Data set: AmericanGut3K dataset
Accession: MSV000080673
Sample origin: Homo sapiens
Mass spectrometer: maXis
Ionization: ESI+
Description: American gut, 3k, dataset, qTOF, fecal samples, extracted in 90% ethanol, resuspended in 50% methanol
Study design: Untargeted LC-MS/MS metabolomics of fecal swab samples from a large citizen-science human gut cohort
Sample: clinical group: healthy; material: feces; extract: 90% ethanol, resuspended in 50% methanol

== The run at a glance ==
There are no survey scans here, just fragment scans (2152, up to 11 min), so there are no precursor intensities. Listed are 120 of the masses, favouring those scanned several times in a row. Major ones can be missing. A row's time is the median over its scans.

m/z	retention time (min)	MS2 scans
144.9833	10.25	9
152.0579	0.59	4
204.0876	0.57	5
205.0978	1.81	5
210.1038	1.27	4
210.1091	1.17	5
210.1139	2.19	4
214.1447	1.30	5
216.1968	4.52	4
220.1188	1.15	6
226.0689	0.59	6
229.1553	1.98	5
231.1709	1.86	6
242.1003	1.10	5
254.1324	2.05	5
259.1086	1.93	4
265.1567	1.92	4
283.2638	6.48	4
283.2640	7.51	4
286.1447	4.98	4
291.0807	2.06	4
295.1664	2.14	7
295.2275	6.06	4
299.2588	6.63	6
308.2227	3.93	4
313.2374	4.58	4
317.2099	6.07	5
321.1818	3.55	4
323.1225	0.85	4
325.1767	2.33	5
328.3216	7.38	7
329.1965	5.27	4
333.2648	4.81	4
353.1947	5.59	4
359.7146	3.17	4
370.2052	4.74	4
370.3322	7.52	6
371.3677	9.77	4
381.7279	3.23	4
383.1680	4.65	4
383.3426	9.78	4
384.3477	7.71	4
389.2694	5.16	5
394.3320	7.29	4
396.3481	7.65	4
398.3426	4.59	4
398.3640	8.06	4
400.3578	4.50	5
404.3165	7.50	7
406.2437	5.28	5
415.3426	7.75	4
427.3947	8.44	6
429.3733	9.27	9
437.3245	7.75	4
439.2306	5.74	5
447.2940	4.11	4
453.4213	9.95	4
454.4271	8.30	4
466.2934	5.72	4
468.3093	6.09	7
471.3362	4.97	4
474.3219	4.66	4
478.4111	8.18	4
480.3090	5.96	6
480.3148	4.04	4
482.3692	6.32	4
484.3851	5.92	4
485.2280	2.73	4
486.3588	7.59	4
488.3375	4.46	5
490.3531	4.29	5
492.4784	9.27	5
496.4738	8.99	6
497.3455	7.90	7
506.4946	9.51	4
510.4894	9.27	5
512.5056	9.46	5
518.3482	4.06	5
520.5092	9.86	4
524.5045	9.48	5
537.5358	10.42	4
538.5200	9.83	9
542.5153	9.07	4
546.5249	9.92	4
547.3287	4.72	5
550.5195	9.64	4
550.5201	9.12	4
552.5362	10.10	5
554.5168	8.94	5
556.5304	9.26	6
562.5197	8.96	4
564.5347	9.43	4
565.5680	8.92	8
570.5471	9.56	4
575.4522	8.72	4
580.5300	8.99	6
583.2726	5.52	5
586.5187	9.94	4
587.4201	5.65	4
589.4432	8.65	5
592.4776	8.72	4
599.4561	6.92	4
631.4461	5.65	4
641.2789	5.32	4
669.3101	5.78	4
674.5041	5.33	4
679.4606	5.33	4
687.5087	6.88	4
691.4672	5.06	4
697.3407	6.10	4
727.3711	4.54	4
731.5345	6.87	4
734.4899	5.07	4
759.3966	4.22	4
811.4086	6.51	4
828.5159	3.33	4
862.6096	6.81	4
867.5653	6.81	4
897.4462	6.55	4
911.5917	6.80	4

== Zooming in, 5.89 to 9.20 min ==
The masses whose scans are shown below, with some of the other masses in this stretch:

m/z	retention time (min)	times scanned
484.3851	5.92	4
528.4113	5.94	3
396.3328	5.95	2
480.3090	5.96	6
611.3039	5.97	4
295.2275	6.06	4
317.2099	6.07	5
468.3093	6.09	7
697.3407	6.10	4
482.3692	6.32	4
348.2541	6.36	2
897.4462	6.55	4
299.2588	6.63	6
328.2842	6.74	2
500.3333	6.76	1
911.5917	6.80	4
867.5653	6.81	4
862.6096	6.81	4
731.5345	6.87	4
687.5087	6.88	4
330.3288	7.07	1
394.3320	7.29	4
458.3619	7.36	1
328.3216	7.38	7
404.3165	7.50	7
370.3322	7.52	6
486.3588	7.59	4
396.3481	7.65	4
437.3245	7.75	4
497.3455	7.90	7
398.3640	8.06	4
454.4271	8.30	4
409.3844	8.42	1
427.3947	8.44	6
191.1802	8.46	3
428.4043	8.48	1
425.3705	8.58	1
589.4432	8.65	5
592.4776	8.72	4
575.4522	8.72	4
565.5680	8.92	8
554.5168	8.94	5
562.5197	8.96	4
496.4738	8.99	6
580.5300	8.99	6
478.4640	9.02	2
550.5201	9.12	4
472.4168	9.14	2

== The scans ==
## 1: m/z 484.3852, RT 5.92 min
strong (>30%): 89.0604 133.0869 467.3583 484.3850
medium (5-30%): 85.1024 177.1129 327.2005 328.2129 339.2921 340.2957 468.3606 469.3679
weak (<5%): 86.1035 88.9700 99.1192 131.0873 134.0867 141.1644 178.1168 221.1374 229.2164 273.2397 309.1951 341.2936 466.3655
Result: Likely formula C24H50O8 ([M+NH4]+, ion C24H54NO8+). A better scan would help confirm this. Confidence 0.70.
Assigned peaks: 484.3850 = precursor; 467.3583 = C24H51O8+ (loss of NH3); 339.2921 = C21H39O3+; 229.2164 = C14H29O2+; 177.1129 = C8H17O4+; 133.0869 = C6H13O3+; 89.0604 = C4H9O2+; 85.1024 = C6H13+
Candidates for C24H50O8 [M+NH4]+, with the chance of each: 24% CCCCCCCCCCOCCOCCOCCOCCOCCOCCOCCO; 4% CCCCCCCCCCC(O)COCCOCCOCCOCCOCCOCCO; 3% CCCCCC(CCCC)OCCOCCOCCOCCOCCOCCOCCO; 69% none of these

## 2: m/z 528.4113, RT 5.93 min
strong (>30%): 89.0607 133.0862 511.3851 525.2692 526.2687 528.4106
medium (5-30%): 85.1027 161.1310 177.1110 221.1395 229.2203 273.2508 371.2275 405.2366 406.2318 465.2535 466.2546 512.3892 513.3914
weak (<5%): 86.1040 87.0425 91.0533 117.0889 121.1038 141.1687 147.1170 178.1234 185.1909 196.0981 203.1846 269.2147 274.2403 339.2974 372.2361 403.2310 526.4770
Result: Likely formula C26H54O9 ([M+NH4]+, ion C26H58NO9+).

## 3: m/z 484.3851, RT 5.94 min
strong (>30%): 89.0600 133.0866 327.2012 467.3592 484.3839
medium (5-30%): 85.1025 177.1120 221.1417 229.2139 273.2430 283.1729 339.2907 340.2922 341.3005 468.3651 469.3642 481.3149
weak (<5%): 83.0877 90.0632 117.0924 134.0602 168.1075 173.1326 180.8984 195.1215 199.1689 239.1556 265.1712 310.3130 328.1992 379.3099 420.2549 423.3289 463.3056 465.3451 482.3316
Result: [M+NH4]+ of C24H50O8; a weak lead is CCCCCCCCCCOCCOCCOCCOCCOCCOCCOCCO or something close to it. Confidence 0.56. Likely class: Organooxygen compounds.
Assigned peaks: 484.3839 = precursor; 467.3592 = C24H51O8+ (loss of NH3); 339.2907 = C21H39O3+; 328.1992 = C13H30NO8+; 327.2012 = C14H31O8+; 177.1120 = C8H17O4+; 133.0866 = C6H13O3+; 89.0600 = C4H9O2+; 85.1025 = C6H13+

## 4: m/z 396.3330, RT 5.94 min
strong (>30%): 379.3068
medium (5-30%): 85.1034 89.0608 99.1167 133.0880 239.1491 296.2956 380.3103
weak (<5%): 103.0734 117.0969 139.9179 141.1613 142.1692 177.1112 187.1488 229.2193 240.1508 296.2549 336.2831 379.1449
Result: Ion formula C20H46NO6+; adduct and structure open. Confidence 0.98. Likely class: Organooxygen compounds. A better scan would help confirm this.
Assigned peaks: 379.3068 = C20H43O6+ (loss of NH3); 296.2956 = C19H38NO+; 239.1491 = C10H23O6+; 99.1167 = C7H15+; 89.0608 = C4H9O2+

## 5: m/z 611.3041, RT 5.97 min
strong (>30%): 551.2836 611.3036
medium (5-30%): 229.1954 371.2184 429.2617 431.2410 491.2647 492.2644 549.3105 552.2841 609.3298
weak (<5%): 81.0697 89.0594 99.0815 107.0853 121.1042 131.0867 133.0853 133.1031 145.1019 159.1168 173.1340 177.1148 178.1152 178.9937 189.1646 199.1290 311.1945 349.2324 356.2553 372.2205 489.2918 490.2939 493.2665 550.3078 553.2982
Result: Ion formula probably C29H48NaO12+. A better scan would help confirm this. Confidence 0.88.
Assigned peaks: 611.3036 = precursor; 553.2982 = C27H46NaO10+ (loss of C2H2O2); 551.2836 = C27H44NaO10+ (loss of C2H4O2); 489.2918 = C21H45O12+; 431.2410 = C23H36NaO6+; 429.2617 = C24H38NaO5+; 229.1954 = C17H25+; 189.1646 = C14H21+; 173.1340 = C13H17+; 159.1168 = C12H15+; 145.1019 = C11H13+; 131.0867 = C10H11+; 107.0853 = C8H11+; 99.0815 = C6H11O+; 89.0594 = C4H9O2+; 81.0697 = C6H9+

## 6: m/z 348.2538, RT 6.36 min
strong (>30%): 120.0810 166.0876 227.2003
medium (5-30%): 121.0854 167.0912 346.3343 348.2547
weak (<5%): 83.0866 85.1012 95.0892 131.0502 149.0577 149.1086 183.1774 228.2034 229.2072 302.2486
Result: Small ions: 166.0876 C9H12NO2+, 120.0810 C8H10N+. Often a marker: 120.0810 (phenylalanine immonium); isomers are possible.

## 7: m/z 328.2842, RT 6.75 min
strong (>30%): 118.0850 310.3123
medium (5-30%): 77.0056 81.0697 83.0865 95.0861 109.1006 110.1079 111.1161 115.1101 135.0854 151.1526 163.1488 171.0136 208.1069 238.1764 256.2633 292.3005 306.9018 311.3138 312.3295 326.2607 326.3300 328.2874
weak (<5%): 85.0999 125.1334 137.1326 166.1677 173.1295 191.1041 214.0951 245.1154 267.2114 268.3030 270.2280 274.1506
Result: Ion formula probably C19H38NO3+. A better scan would help confirm this. Much of the strong signal is not assigned to this ion.

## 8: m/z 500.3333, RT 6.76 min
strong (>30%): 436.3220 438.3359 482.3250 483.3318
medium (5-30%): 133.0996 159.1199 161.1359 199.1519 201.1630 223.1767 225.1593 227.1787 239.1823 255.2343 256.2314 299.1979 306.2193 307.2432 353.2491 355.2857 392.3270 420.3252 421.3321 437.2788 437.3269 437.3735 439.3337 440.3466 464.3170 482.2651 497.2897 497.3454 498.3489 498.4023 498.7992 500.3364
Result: Neutral losses: H2O to 482.3250.

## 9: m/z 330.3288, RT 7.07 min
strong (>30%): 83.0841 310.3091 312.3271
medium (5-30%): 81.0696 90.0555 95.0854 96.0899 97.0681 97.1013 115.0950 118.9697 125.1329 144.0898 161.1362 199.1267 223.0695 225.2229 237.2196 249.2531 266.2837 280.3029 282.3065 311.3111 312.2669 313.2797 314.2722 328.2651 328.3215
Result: Small ions: 125.1329 C9H17+, 97.1013 C7H13+, 95.0854 C7H11+, 90.0555 C3H8NO2+, 81.0696 C6H9+.

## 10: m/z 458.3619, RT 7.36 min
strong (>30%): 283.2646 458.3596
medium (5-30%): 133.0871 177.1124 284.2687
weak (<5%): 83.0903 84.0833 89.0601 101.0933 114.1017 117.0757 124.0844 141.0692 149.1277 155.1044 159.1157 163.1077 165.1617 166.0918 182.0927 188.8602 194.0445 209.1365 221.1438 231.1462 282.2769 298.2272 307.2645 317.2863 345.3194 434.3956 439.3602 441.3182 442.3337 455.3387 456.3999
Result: Formula candidates: C29H48NO3+ 0.14. Small ions: 163.1077 C6H15N2O3+, 133.0871 C6H13O3+, 89.0601 C4H9O2+. Often a marker: 133.0871 (polyethylene glycol unit); isomers are possible.

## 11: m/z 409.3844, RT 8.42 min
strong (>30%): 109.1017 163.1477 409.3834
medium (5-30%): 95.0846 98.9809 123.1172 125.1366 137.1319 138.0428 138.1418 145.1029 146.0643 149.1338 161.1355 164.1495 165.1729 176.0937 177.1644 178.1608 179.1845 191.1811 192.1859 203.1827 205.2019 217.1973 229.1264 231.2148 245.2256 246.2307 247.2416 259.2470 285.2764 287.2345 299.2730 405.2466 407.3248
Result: Ion formula probably C30H49+.

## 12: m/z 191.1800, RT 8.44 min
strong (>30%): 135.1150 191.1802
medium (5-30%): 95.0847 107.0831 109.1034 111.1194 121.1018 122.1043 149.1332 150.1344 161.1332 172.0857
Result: Ion formula probably C14H23+. A better scan would help confirm this.

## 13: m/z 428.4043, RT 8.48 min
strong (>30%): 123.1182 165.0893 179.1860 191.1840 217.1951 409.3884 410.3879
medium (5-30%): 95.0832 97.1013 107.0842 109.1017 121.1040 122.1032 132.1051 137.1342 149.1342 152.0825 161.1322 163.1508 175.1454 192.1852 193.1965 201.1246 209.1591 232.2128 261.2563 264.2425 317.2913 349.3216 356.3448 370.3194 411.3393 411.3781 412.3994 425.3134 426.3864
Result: Neutral losses: NH3 to 411.3781. Small ions: 152.0825 C7H10N3O+, 109.1017 C8H13+, 97.1013 C7H13+.

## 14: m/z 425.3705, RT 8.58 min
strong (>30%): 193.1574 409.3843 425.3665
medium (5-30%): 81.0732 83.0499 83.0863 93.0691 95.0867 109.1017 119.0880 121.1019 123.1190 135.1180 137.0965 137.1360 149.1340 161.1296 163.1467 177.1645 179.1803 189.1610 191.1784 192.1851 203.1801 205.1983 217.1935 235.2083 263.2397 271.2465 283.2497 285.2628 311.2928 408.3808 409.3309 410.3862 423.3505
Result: Small ions: 161.1296 C7H17N2O2+, 137.0965 C9H13O+, 135.1180 C10H15+, 121.1019 C9H13+, 109.1017 C8H13+, 83.0863 C6H11+, 83.0499 C5H7O+.

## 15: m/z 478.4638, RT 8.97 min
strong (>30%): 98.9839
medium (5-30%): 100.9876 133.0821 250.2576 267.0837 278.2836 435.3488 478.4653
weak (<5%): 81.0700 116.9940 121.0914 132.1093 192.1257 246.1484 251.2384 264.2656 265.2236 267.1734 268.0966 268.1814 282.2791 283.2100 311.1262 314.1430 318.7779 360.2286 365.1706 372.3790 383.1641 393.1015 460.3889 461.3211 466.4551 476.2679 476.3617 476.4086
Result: Ion formula probably C31H60NO2+. This ion alone may not settle the call. Much of the strong signal is not assigned to this ion.

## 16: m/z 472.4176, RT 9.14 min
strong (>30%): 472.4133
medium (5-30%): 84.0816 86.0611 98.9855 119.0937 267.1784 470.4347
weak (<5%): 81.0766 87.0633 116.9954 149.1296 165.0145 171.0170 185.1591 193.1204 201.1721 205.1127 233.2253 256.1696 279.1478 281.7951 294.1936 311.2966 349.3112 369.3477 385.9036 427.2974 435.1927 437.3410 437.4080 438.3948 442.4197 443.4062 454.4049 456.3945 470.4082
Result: Small ions: 86.0611 C4H8NO+, 84.0816 C5H10N+. Often a marker: 84.0816 (lysine or pipecolate immonium); isomers are possible.

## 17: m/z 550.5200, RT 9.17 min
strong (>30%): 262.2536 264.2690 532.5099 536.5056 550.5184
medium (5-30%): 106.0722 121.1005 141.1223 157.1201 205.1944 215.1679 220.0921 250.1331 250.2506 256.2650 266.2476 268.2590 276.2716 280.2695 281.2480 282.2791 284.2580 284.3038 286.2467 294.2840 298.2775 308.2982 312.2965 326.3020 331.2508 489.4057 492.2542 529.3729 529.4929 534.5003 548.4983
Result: Cer 35:2;O2, C35H67NO3, [M+H]+; ceramide by its class-specific fragments. Only the total of carbons and double bonds is known.
Assigned peaks: 550.5184 = precursor; 536.5056 = C34H66NO3+ (loss of CH2); 532.5099 = C35H66NO2+ (loss of H2O); 282.2791 = C18H36NO+; 281.2480 = C18H33O2+; 264.2690 = C18H34N+; 262.2536 = C18H32N+; 256.2650 = C16H34NO+

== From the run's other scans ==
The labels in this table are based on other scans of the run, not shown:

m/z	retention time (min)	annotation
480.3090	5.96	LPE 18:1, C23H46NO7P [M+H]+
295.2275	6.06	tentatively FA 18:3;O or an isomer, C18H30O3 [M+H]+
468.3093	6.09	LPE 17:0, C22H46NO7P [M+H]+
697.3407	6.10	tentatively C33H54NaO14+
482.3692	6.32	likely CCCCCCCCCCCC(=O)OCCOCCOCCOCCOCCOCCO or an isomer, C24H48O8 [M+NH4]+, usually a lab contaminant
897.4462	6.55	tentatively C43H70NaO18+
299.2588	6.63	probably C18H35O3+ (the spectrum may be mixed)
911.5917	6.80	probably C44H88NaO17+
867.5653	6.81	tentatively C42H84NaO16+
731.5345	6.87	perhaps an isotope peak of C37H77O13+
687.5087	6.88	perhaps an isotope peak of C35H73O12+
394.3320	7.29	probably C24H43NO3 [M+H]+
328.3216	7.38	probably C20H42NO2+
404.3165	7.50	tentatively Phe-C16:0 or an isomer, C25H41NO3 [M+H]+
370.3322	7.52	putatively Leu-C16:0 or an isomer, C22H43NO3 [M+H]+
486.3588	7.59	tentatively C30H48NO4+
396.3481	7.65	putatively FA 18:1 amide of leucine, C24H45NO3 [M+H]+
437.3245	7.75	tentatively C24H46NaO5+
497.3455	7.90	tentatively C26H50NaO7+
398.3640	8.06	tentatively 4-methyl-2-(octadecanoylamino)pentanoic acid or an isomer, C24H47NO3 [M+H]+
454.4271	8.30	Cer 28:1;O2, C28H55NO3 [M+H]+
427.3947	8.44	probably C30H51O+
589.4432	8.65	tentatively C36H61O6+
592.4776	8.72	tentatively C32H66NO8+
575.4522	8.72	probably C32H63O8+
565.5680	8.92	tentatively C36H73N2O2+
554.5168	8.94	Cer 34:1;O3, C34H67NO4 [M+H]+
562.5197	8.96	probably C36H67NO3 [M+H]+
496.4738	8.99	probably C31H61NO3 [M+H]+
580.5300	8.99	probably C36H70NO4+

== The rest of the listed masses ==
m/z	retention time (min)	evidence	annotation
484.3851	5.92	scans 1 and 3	tentatively CCCCCCCCCCOCCOCCOCCOCCOCCOCCOCCO or an isomer, C24H50O8 [M+NH4]+, usually a lab contaminant
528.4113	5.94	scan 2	probably C26H54O9 [M+NH4]+
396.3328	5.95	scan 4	probably C20H46NO6+
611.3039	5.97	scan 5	tentatively C29H48NaO12+
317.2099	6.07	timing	probably [M+Na]+ of the molecule that gives 295.2275 (tentatively FA 18:3;O or an isomer)
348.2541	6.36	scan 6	unassigned
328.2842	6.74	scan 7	tentatively C19H38NO3+ (the spectrum may be mixed)
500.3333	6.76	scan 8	unassigned
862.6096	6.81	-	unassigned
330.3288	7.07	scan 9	unassigned
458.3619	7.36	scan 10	unassigned
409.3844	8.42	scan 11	tentatively C30H49+
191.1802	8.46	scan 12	tentatively C14H23+
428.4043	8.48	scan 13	unassigned
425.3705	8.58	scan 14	unassigned
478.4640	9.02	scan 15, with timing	probably [M+H-H2O]+ of the molecule that gives 496.4738 (C31H61NO3)
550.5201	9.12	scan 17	Cer 35:2;O2, C35H67NO3 [M+H]+
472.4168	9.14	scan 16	unassigned

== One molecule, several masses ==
- At 6.06 min, 2 masses probably come from one molecule, tentatively FA 18:3;O or an isomer (C18H30O3): 295.2275 [M+H]+ and 317.2099 [M+Na]+.
- At 8.99 min, 2 masses probably come from one molecule, C31H61NO3: 496.4738 [M+H]+ and 478.4640 [M+H-H2O]+.